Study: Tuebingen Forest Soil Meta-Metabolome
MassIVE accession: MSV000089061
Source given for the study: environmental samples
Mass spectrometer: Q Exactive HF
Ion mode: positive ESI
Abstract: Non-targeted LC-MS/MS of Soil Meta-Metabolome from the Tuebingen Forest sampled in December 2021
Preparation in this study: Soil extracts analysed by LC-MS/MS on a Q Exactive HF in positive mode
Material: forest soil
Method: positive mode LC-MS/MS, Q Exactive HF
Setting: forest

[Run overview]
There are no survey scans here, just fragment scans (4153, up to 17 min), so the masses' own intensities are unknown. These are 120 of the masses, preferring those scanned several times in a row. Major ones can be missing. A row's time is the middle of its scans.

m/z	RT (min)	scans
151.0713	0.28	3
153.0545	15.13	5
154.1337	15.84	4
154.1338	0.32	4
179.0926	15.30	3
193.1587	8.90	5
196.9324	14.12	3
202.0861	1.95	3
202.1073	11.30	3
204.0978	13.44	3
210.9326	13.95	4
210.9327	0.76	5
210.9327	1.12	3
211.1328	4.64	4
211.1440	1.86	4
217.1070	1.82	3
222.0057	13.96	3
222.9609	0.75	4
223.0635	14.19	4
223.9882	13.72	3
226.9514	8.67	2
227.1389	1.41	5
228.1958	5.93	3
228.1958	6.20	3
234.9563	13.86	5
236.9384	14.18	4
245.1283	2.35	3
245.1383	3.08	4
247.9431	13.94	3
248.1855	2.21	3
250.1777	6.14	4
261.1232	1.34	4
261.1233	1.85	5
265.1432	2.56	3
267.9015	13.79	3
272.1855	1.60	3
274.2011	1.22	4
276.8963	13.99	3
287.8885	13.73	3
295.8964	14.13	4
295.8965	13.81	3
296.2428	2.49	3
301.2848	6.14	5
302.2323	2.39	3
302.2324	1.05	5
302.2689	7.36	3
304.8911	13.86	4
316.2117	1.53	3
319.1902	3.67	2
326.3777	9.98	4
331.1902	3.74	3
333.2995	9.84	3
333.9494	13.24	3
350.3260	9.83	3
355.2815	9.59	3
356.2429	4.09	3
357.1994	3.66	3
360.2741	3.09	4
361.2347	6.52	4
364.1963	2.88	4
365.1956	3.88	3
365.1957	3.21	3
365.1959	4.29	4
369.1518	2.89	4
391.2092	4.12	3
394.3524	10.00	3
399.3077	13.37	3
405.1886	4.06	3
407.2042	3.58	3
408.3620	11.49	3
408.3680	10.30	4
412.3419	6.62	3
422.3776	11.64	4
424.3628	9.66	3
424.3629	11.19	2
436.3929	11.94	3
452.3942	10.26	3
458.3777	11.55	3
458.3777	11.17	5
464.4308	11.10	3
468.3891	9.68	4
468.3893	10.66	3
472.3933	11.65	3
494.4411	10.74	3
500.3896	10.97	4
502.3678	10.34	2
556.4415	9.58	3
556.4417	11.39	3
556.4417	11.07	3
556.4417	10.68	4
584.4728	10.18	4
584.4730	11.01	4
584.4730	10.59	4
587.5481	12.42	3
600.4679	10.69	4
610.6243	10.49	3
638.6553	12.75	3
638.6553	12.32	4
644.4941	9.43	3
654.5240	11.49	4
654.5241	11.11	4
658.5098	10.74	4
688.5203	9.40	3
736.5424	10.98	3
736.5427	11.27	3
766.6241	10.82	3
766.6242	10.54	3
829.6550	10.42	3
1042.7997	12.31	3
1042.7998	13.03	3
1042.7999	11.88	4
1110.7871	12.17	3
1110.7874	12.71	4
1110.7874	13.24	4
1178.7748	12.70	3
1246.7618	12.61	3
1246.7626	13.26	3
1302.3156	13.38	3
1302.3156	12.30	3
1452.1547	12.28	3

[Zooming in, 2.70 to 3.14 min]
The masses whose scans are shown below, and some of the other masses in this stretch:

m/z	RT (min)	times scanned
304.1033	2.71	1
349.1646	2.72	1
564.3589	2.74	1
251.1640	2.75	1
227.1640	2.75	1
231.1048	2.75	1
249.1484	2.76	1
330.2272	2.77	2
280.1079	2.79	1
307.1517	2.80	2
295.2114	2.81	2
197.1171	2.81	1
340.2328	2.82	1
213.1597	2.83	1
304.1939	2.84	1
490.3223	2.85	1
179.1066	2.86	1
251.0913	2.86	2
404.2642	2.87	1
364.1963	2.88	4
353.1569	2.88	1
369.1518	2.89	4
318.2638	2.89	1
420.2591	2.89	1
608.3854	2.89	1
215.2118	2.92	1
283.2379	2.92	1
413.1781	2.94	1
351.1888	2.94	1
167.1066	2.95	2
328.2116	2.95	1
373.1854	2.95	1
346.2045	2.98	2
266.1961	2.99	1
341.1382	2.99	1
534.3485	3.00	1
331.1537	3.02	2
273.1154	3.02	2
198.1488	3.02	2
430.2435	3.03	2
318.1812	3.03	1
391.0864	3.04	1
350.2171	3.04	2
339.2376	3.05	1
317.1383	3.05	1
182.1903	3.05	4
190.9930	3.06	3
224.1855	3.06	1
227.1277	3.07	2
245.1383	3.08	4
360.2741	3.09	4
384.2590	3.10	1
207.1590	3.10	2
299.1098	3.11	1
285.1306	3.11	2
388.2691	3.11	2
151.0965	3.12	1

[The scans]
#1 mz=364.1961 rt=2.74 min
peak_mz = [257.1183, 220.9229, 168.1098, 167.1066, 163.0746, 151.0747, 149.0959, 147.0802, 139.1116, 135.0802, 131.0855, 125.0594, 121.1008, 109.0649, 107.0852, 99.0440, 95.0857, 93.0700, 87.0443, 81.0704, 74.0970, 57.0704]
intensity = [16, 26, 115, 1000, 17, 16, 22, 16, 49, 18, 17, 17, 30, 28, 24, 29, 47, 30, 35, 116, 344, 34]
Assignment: The ion is C16H30NO8+. Confidence 1.00.
Peaks: 167.1066: C10H15O2+; 139.1116: C9H15O+; 95.0857: C7H11+; 81.0704: C6H9+

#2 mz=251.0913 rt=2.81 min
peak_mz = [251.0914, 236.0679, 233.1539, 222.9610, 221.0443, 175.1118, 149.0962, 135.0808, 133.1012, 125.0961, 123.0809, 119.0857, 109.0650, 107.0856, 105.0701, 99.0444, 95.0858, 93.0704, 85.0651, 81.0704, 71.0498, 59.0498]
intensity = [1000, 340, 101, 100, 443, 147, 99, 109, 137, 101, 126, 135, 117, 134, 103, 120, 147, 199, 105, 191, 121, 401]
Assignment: Likely formula C13H14O5 ([M+H]+, ion C13H15O5+). Confidence 0.96.
Peaks: 251.0914: C13H15O5+ precursor; 236.0679: C12H12O5+•; 221.0443: C11H9O5+; 149.0962: C10H13O+; 135.0808: C9H11O+; 133.1012: C10H13+; 123.0809: C8H11O+; 119.0857: C9H11+; 109.0650: C7H9O+; 107.0856: C8H11+; 105.0701: C8H9+; 99.0444: C5H7O2+; 95.0858: C7H11+; 93.0704: C7H9+; 85.0651: C5H9O+; 81.0704: C6H9+; 71.0498: C4H7O+; 59.0498: C3H7O+

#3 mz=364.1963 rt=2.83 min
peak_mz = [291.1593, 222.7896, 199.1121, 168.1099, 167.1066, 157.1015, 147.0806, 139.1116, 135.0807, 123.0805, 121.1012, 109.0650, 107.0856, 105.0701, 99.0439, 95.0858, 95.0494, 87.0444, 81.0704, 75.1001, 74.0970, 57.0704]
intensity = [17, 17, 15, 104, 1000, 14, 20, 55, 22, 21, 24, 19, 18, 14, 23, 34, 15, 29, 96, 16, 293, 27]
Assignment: The ion is C16H30NO8+. Confidence 1.00.
Peaks: 167.1066: C10H15O2+; 139.1116: C9H15O+; 81.0704: C6H9+

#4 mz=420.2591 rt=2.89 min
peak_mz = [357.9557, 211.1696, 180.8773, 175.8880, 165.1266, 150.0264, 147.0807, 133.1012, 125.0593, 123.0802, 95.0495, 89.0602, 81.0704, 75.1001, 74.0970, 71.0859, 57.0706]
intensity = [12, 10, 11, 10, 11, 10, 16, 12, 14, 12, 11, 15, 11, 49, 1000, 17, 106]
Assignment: Fragments with one fitting formula: 74.0970 C4H12N+. Candidate ion formulas, none certain: C20H38NO8+ 0.69. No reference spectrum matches.

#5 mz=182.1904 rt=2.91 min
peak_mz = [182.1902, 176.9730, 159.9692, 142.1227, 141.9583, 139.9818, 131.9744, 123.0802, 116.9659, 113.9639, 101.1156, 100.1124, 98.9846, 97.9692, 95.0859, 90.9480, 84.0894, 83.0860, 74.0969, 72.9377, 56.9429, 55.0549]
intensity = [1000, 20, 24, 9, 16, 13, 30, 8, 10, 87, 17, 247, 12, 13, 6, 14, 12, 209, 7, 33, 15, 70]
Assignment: The ion is C12H24N+. Confidence 1.00.
Peaks: 182.1902: C12H24N+ precursor; 100.1124: C6H14N+; 83.0860: C6H11+; 55.0549: C4H7+

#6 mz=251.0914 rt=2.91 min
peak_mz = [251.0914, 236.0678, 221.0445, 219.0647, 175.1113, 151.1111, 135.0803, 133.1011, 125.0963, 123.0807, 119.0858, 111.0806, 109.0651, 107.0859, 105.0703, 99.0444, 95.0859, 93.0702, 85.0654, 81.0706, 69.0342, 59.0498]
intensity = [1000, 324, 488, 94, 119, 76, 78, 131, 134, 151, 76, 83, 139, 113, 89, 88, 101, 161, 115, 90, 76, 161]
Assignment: Likely formula C13H14O5 ([M+H]+, ion C13H15O5+). Confidence 0.96.
Peaks: 251.0914: C13H15O5+ precursor; 236.0678: C12H12O5+•; 221.0445: C11H9O5+; 151.1111: C10H15O+; 135.0803: C9H11O+; 133.1011: C10H13+; 123.0807: C8H11O+; 119.0858: C9H11+; 111.0806: C7H11O+; 109.0651: C7H9O+; 107.0859: C8H11+; 105.0703: C8H9+; 99.0444: C5H7O2+; 95.0859: C7H11+; 93.0702: C7H9+; 85.0654: C5H9O+; 81.0706: C6H9+; 69.0342: C4H5O+; 59.0498: C3H7O+

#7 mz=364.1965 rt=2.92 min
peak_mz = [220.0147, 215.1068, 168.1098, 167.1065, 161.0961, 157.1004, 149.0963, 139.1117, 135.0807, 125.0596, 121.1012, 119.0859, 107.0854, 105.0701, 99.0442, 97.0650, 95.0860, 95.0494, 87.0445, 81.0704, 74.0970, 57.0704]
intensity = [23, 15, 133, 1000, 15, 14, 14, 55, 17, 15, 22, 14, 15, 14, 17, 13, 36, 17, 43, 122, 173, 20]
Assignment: Likely formula C16H26O8 ([M+NH4]+, ion C16H30NO8+). Confidence 0.97.
Peaks: 167.1065: C10H15O2+; 139.1117: C9H15O+; 87.0445: C4H7O2+; 81.0704: C6H9+

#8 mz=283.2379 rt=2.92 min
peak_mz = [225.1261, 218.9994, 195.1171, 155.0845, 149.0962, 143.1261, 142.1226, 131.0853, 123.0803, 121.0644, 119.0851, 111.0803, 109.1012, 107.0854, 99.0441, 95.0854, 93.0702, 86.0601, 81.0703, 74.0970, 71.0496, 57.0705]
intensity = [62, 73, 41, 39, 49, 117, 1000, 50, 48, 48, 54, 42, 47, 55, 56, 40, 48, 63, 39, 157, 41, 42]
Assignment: Possibly a dimer of the ion at 142.1226. Candidate ion formulas, none certain: C16H31N2O2+ 0.52. If C16H31N2O2+: fragments: 149.0962 C10H13O+, 142.1226 C8H16NO+, 131.0853 C10H11+, 123.0803 C8H11O+, 121.0644 C8H9O+, 119.0851 C9H11+, 111.0803 C7H11O+, 109.1012 C8H13+, 107.0854 C8H11+, 99.0441 C5H7O2+, 95.0854 C7H11+, 93.0702 C7H9+, 86.0601 C4H8NO+, 74.0970 C4H12N+, 71.0496 C4H7O+, 57.0705 C4H9+. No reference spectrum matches.

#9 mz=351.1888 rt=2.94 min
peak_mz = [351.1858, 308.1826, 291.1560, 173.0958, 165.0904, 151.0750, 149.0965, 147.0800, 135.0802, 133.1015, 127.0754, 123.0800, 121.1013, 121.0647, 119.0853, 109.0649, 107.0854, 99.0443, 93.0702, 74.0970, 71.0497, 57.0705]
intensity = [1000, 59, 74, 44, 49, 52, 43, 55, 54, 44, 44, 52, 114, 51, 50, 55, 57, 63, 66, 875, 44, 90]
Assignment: Fragments with one fitting formula: 133.1015 C10H13+, 121.1013 C9H13+, 121.0647 C8H9O+, 109.0649 C7H9O+, 107.0854 C8H11+, 99.0443 C5H7O2+, 93.0702 C7H9+, 74.0970 C4H12N+, 71.0497 C4H7O+, 57.0705 C4H9+. No formula scored well. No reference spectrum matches.

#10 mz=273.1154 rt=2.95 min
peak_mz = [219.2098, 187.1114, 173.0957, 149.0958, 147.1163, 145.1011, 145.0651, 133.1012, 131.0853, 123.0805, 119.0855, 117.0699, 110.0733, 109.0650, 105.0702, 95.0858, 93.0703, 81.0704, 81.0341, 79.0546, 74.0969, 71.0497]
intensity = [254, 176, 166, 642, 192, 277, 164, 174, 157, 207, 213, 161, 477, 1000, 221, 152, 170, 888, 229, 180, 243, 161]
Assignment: Fragments with one fitting formula: 145.1011 C11H13+, 133.1012 C10H13+, 123.0805 C8H11O+, 119.0855 C9H11+, 117.0699 C9H9+, 109.0650 C7H9O+, 105.0702 C8H9+, 95.0858 C7H11+, 93.0703 C7H9+, 81.0704 C6H9+, 81.0341 C5H5O+, 79.0546 C6H7+, 71.0497 C4H7O+. No formula scored well. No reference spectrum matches.

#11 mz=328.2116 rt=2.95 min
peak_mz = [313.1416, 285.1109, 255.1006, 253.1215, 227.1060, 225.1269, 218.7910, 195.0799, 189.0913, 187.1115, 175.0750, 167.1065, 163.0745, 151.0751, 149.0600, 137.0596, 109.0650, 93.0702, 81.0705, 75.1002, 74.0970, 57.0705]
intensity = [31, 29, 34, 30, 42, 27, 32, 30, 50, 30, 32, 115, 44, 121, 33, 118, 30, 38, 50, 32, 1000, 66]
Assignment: The ion is C17H30NO5+. Confidence 0.94.
Peaks: 167.1065: C10H15O2+; 151.0751: C9H11O2+; 137.0596: C8H9O2+; 81.0705: C6H9+; 74.0970: C4H12N+; 57.0705: C4H9+

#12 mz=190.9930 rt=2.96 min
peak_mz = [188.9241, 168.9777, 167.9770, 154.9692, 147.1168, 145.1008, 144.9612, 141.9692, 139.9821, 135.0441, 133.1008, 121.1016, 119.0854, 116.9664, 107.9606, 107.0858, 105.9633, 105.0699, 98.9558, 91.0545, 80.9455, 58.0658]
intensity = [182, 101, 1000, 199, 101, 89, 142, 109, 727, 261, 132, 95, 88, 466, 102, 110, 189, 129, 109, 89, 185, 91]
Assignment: Likely inorganic or metal-containing ion. Confidence 0.80.

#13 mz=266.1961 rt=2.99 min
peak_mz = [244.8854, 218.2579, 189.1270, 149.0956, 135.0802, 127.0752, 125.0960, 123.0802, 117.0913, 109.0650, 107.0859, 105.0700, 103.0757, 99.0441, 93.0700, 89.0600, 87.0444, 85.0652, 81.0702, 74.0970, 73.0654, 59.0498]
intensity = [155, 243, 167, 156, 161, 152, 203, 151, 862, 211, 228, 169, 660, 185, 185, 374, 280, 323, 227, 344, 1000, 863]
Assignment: Tentative composition C12H28NO5+. Confidence 0.60.
Peaks: 149.0956: C10H13O+; 135.0802: C9H11O+; 127.0752: C7H11O2+; 125.0960: C8H13O+; 123.0802: C8H11O+; 117.0913: C6H13O2+; 109.0650: C7H9O+; 107.0859: C8H11+; 105.0700: C8H9+; 103.0757: C5H11O2+; 99.0441: C5H7O2+; 93.0700: C7H9+; 89.0600: C4H9O2+; 87.0444: C4H7O2+; 85.0652: C5H9O+; 81.0702: C6H9+; 74.0970: C4H12N+; 73.0654: C4H9O+; 59.0498: C3H7O+

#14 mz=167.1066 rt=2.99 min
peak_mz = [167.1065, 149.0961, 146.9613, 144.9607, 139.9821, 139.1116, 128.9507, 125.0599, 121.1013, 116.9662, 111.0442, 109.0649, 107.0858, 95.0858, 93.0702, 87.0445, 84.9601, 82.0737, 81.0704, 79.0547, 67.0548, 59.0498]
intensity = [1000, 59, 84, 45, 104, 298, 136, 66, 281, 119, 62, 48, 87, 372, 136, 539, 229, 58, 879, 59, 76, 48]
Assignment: Likely formula C10H14O2 ([M+H]+, ion C10H15O2+). Confidence 0.96.
Peaks: 167.1065: C10H15O2+ precursor; 149.0961: C10H13O+; 139.1116: C9H15O+; 125.0599: C7H9O2+; 121.1013: C9H13+; 111.0442: C6H7O2+; 109.0649: C7H9O+; 107.0858: C8H11+; 95.0858: C7H11+; 93.0702: C7H9+; 87.0445: C4H7O2+; 81.0704: C6H9+; 79.0547: C6H7+; 67.0548: C5H7+; 59.0498: C3H7O+

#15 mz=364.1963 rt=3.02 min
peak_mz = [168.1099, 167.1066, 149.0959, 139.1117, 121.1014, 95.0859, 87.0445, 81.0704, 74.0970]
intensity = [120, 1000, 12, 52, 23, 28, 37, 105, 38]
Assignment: Likely formula C16H26O8 ([M+NH4]+, ion C16H30NO8+). Confidence 0.99.
Peaks: 167.1066: C10H15O2+; 139.1117: C9H15O+; 81.0704: C6H9+

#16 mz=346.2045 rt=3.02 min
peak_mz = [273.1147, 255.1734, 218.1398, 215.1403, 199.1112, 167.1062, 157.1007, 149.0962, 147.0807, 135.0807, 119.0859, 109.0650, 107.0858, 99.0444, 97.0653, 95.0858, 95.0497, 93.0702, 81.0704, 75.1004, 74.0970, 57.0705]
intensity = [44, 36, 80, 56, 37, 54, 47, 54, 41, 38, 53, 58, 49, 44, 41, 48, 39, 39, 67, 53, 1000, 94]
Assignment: Candidate ion formulas, none certain: C17H32NO4S+ 0.65. Top candidate: [M+H]+ of C17H31NO4S. If C17H32NO4S+: fragments: 218.1398 C10H20NO4+, 167.1062 C10H15O2+, 157.1007 C12H13+, 149.0962 C10H13O+, 147.0807 C10H11O+, 119.0859 C9H11+, 109.0650 C7H9O+, 107.0858 C8H11+, 99.0444 C5H7O2+, 97.0653 C6H9O+, 95.0858 C7H11+, 81.0704 C6H9+, 74.0970 C4H12N+, 57.0705 C4H9+. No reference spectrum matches.

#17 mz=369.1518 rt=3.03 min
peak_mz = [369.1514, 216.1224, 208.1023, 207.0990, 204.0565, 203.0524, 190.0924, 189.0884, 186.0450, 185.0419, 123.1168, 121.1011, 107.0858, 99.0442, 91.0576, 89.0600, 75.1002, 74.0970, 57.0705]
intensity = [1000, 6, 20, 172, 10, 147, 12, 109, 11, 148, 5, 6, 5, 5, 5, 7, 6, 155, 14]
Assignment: Comes out with scan 7, and the two masses fit one molecule, C16H26O8, as [M+NH4]+ there and [M+Na]+ here. So this ion is probably C16H26NaO8+.
Peaks: 369.1514: C16H26NaO8+ precursor; 207.0990: C10H16NaO3+; 203.0524: C6H12NaO6+; 189.0884: C10H14NaO2+; 185.0419: C6H10NaO5+; 89.0600: C4H9O2+; 57.0705: C4H9+

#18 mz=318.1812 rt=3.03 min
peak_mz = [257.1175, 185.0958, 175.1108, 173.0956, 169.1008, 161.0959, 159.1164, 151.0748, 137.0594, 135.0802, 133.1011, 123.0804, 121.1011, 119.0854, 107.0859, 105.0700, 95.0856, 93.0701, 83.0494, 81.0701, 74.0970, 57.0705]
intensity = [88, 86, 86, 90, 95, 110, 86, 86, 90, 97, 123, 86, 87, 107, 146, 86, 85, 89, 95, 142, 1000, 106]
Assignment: Candidate ion formulas, none certain: C17H24N3O3+ 0.63. Top candidate: [M+H]+ of C17H23N3O3. If C17H24N3O3+: fragment formulas: 257.1175 C16H17O3+, 185.0958 C13H13O+, 169.1008 C13H13+, 161.0959 C11H13O+, 159.1164 C12H15+, 151.0748 C9H11O2+, 137.0594 C8H9O2+, 135.0802 C9H11O+, 133.1011 C10H13+, 123.0804 C8H11O+, 121.1011 C9H13+, 119.0854 C9H11+, 107.0859 C8H11+, 105.0700 C8H9+, 95.0856 C7H11+, 93.0701 C7H9+, 83.0494 C5H7O+, 81.0701 C6H9+, 74.0970 C4H12N+, 57.0705 C4H9+. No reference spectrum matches.

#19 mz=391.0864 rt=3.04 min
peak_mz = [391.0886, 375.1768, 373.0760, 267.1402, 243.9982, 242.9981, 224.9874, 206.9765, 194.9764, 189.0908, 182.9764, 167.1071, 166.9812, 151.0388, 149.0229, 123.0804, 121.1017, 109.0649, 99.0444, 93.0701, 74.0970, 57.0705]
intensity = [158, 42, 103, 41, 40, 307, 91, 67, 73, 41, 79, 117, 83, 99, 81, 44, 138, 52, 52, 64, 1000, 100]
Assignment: Precursor loses H2O to 373.0760. Fragments with one fitting formula: 167.1071 C10H15O2+, 121.1017 C9H13+, 109.0649 C7H9O+, 99.0444 C5H7O2+, 93.0701 C7H9+, 74.0970 C4H12N+, 57.0705 C4H9+. No formula scored well. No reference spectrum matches.

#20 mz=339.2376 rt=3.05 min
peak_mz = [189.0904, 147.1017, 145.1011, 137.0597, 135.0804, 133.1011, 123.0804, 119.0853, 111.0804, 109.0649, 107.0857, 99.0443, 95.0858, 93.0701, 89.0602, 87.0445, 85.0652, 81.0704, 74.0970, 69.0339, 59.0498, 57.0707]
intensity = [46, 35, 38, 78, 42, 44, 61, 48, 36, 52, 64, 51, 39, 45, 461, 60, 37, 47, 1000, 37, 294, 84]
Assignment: Fragments with one fitting formula: 123.0804 C8H11O+, 109.0649 C7H9O+, 107.0857 C8H11+, 99.0443 C5H7O2+, 89.0602 C4H9O2+, 87.0445 C4H7O2+, 74.0970 C4H12N+. Commonly read as 89.0602 (polyethylene glycol unit), though other structures fit. No formula scored well. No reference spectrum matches.

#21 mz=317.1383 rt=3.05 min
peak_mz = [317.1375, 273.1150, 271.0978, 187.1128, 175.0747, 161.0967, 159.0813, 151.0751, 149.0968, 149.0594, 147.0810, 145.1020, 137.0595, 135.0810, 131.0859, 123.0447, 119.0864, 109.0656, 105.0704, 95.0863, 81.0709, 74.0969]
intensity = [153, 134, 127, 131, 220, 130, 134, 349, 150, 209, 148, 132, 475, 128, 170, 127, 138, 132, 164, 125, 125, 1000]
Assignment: Likely formula C18H20O5 ([M+H]+, ion C18H21O5+). Confidence 0.77.
Peaks: 317.1375: C18H21O5+ precursor; 271.0978: C16H15O4+; 187.1128: C13H15O+; 161.0967: C11H13O+; 159.0813: C11H11O+; 151.0751: C9H11O2+; 149.0968: C10H13O+; 149.0594: C9H9O2+; 147.0810: C10H11O+; 145.1020: C11H13+; 137.0595: C8H9O2+; 135.0810: C9H11O+; 131.0859: C10H11+; 123.0447: C7H7O2+; 119.0864: C9H11+; 109.0656: C7H9O+; 105.0704: C8H9+; 95.0863: C7H11+; 81.0709: C6H9+

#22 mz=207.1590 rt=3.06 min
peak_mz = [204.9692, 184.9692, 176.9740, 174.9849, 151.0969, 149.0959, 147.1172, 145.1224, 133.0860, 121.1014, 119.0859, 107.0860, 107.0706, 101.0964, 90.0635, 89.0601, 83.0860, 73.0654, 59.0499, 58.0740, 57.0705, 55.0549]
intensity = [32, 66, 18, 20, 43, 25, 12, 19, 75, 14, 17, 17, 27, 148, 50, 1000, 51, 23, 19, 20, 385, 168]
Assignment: [M+H]+ of C10H22O4, probably Triethylene glycol monobutyl ether, CCCCOCCOCCOCCO. Confidence 0.85.
Ranked candidates for C10H22O4 [M+H]+: Triethylene glycol monobutyl ether, CCCCOCCOCCOCCO (85%); other (15%)
Peaks: 151.0969: C6H15O4+ from *OCCOCCOCCO; 133.0860: C6H13O3+ from *CCOCCOCCO; 101.0964: C6H13O+ from *CCOCCCC; 89.0601: C4H9O2+ from *CCOCCO; 83.0860: C6H11+; 57.0705: C4H9+ from *CCCC; 55.0549: C4H7+

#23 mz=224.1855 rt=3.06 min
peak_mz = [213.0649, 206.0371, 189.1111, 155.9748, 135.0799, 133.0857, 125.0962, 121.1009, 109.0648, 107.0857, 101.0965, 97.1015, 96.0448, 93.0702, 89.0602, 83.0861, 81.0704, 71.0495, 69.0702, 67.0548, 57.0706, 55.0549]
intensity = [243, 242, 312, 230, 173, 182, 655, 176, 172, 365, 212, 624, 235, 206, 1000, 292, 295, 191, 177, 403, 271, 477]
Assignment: Elutes with scan 22, and the two masses fit one molecule, C10H22O4, as [M+H]+ there and [M+NH4]+ here. So this ion is probably C10H26NO4+.
Peaks: 125.0962: C8H13O+; 121.1009: C9H13+; 109.0648: C7H9O+; 107.0857: C8H11+; 101.0965: C6H13O+; 97.1015: C7H13+; 93.0702: C7H9+; 89.0602: C4H9O2+; 83.0861: C6H11+; 81.0704: C6H9+; 71.0495: C4H7O+; 69.0702: C5H9+; 67.0548: C5H7+; 57.0706: C4H9+; 55.0549: C4H7+

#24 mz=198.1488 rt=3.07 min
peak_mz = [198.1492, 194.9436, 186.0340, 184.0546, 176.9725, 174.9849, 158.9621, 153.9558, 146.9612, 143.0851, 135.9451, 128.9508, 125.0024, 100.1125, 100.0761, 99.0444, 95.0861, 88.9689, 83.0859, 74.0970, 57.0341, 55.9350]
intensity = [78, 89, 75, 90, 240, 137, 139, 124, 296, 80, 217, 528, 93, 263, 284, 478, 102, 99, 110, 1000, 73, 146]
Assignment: The ion is C11H20NO2+. Confidence 0.96.
Peaks: 198.1492: C11H20NO2+ precursor; 100.1125: C6H14N+; 100.0761: C5H10NO+; 99.0444: C5H7O2+; 95.0861: C7H11+; 83.0859: C6H11+; 74.0970: C4H12N+; 57.0341: C3H5O+

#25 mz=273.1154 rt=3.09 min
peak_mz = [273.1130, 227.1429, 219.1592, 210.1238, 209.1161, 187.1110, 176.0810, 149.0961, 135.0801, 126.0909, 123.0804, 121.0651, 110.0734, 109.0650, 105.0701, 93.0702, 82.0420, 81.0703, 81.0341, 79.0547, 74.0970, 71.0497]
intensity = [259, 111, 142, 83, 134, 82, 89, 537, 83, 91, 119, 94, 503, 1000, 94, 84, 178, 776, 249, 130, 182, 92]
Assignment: Fragments with one fitting formula: 149.0961 C10H13O+, 123.0804 C8H11O+, 121.0651 C8H9O+, 109.0650 C7H9O+, 105.0701 C8H9+, 93.0702 C7H9+, 81.0703 C6H9+, 81.0341 C5H5O+, 79.0547 C6H7+, 71.0497 C4H7O+. No formula scored well. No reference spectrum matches.

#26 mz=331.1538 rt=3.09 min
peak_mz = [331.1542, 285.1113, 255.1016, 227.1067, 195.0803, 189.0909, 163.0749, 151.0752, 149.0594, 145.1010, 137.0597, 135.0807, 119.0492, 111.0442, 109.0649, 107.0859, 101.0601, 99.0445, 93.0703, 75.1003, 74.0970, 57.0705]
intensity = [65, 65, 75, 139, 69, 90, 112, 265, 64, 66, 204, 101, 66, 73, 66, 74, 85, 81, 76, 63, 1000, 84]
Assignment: Likely formula C19H22O5 ([M+H]+, ion C19H23O5+). Some main peaks are unassigned, so the spectrum may be mixed.

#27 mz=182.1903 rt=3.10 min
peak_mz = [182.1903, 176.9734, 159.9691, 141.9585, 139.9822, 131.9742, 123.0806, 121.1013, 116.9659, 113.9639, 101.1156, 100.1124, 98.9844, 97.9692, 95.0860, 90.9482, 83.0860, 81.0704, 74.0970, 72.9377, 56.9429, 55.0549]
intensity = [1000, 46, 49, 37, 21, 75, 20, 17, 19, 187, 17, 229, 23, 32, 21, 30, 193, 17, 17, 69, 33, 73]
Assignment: Tentative composition C12H24N+.

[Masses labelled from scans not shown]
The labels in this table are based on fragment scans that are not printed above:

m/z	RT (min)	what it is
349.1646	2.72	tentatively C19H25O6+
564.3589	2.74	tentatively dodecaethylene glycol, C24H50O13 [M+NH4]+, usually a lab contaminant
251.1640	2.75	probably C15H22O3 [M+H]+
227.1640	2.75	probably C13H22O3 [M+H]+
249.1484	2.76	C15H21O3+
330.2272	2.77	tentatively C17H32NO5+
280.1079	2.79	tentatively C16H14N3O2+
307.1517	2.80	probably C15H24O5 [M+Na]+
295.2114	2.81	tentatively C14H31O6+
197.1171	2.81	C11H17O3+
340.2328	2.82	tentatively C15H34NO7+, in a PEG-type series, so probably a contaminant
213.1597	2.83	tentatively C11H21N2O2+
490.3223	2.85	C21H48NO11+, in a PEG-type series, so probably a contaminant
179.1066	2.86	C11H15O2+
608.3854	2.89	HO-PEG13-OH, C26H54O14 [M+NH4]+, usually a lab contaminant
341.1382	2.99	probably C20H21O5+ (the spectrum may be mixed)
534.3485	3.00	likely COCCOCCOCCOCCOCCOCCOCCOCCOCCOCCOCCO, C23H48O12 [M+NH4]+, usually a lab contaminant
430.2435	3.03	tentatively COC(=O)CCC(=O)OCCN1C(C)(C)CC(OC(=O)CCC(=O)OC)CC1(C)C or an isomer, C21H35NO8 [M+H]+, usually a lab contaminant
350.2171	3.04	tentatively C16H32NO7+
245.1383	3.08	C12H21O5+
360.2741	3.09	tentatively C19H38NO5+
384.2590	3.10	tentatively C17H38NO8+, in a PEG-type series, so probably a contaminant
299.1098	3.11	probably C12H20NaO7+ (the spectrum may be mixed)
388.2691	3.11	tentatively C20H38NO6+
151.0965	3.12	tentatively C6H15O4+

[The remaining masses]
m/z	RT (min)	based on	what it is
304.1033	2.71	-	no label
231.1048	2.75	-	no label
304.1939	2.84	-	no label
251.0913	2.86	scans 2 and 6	probably C13H14O5 [M+H]+
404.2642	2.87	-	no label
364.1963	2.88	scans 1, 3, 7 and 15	probably C16H26O8 [M+NH4]+
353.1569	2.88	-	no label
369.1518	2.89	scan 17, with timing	probably [M+Na]+ of the molecule that gives 364.1963 (C16H26O8)
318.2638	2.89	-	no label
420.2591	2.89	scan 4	no label
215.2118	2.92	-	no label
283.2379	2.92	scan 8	no label
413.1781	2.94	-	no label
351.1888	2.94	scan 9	no label
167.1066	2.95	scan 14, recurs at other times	probably C10H14O2 [M+H]+ (perhaps background, or a peak's tail)
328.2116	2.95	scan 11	C17H30NO5+
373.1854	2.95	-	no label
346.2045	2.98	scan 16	no label
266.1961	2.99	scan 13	tentatively C12H28NO5+
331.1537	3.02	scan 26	probably C19H22O5 [M+H]+ (the spectrum may be mixed)
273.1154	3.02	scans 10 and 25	no label
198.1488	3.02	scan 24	C11H20NO2+
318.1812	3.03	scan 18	no label
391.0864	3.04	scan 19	no label
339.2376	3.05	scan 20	no label
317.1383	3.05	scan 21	probably C18H20O5 [M+H]+
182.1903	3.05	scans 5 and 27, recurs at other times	C12H24N+ (perhaps background, or a peak's tail)
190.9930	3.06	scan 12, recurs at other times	probably an inorganic or metal-containing ion (perhaps background, or a peak's tail)
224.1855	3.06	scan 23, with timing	probably [M+NH4]+ of the molecule that gives 207.1590 (likely Triethylene glycol monobutyl ether), usually a lab contaminant
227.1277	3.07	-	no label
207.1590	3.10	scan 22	likely Triethylene glycol monobutyl ether, C10H22O4 [M+H]+, usually a lab contaminant
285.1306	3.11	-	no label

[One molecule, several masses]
- At 2.88 min, 2 masses probably come from one molecule, C16H26O8: 364.1963 [M+NH4]+ and 369.1518 [M+Na]+.
- At 3.10 min, 2 masses probably come from one molecule, likely Triethylene glycol monobutyl ether (C10H22O4), usually a lab contaminant: 207.1590 [M+H]+ and 224.1855 [M+NH4]+.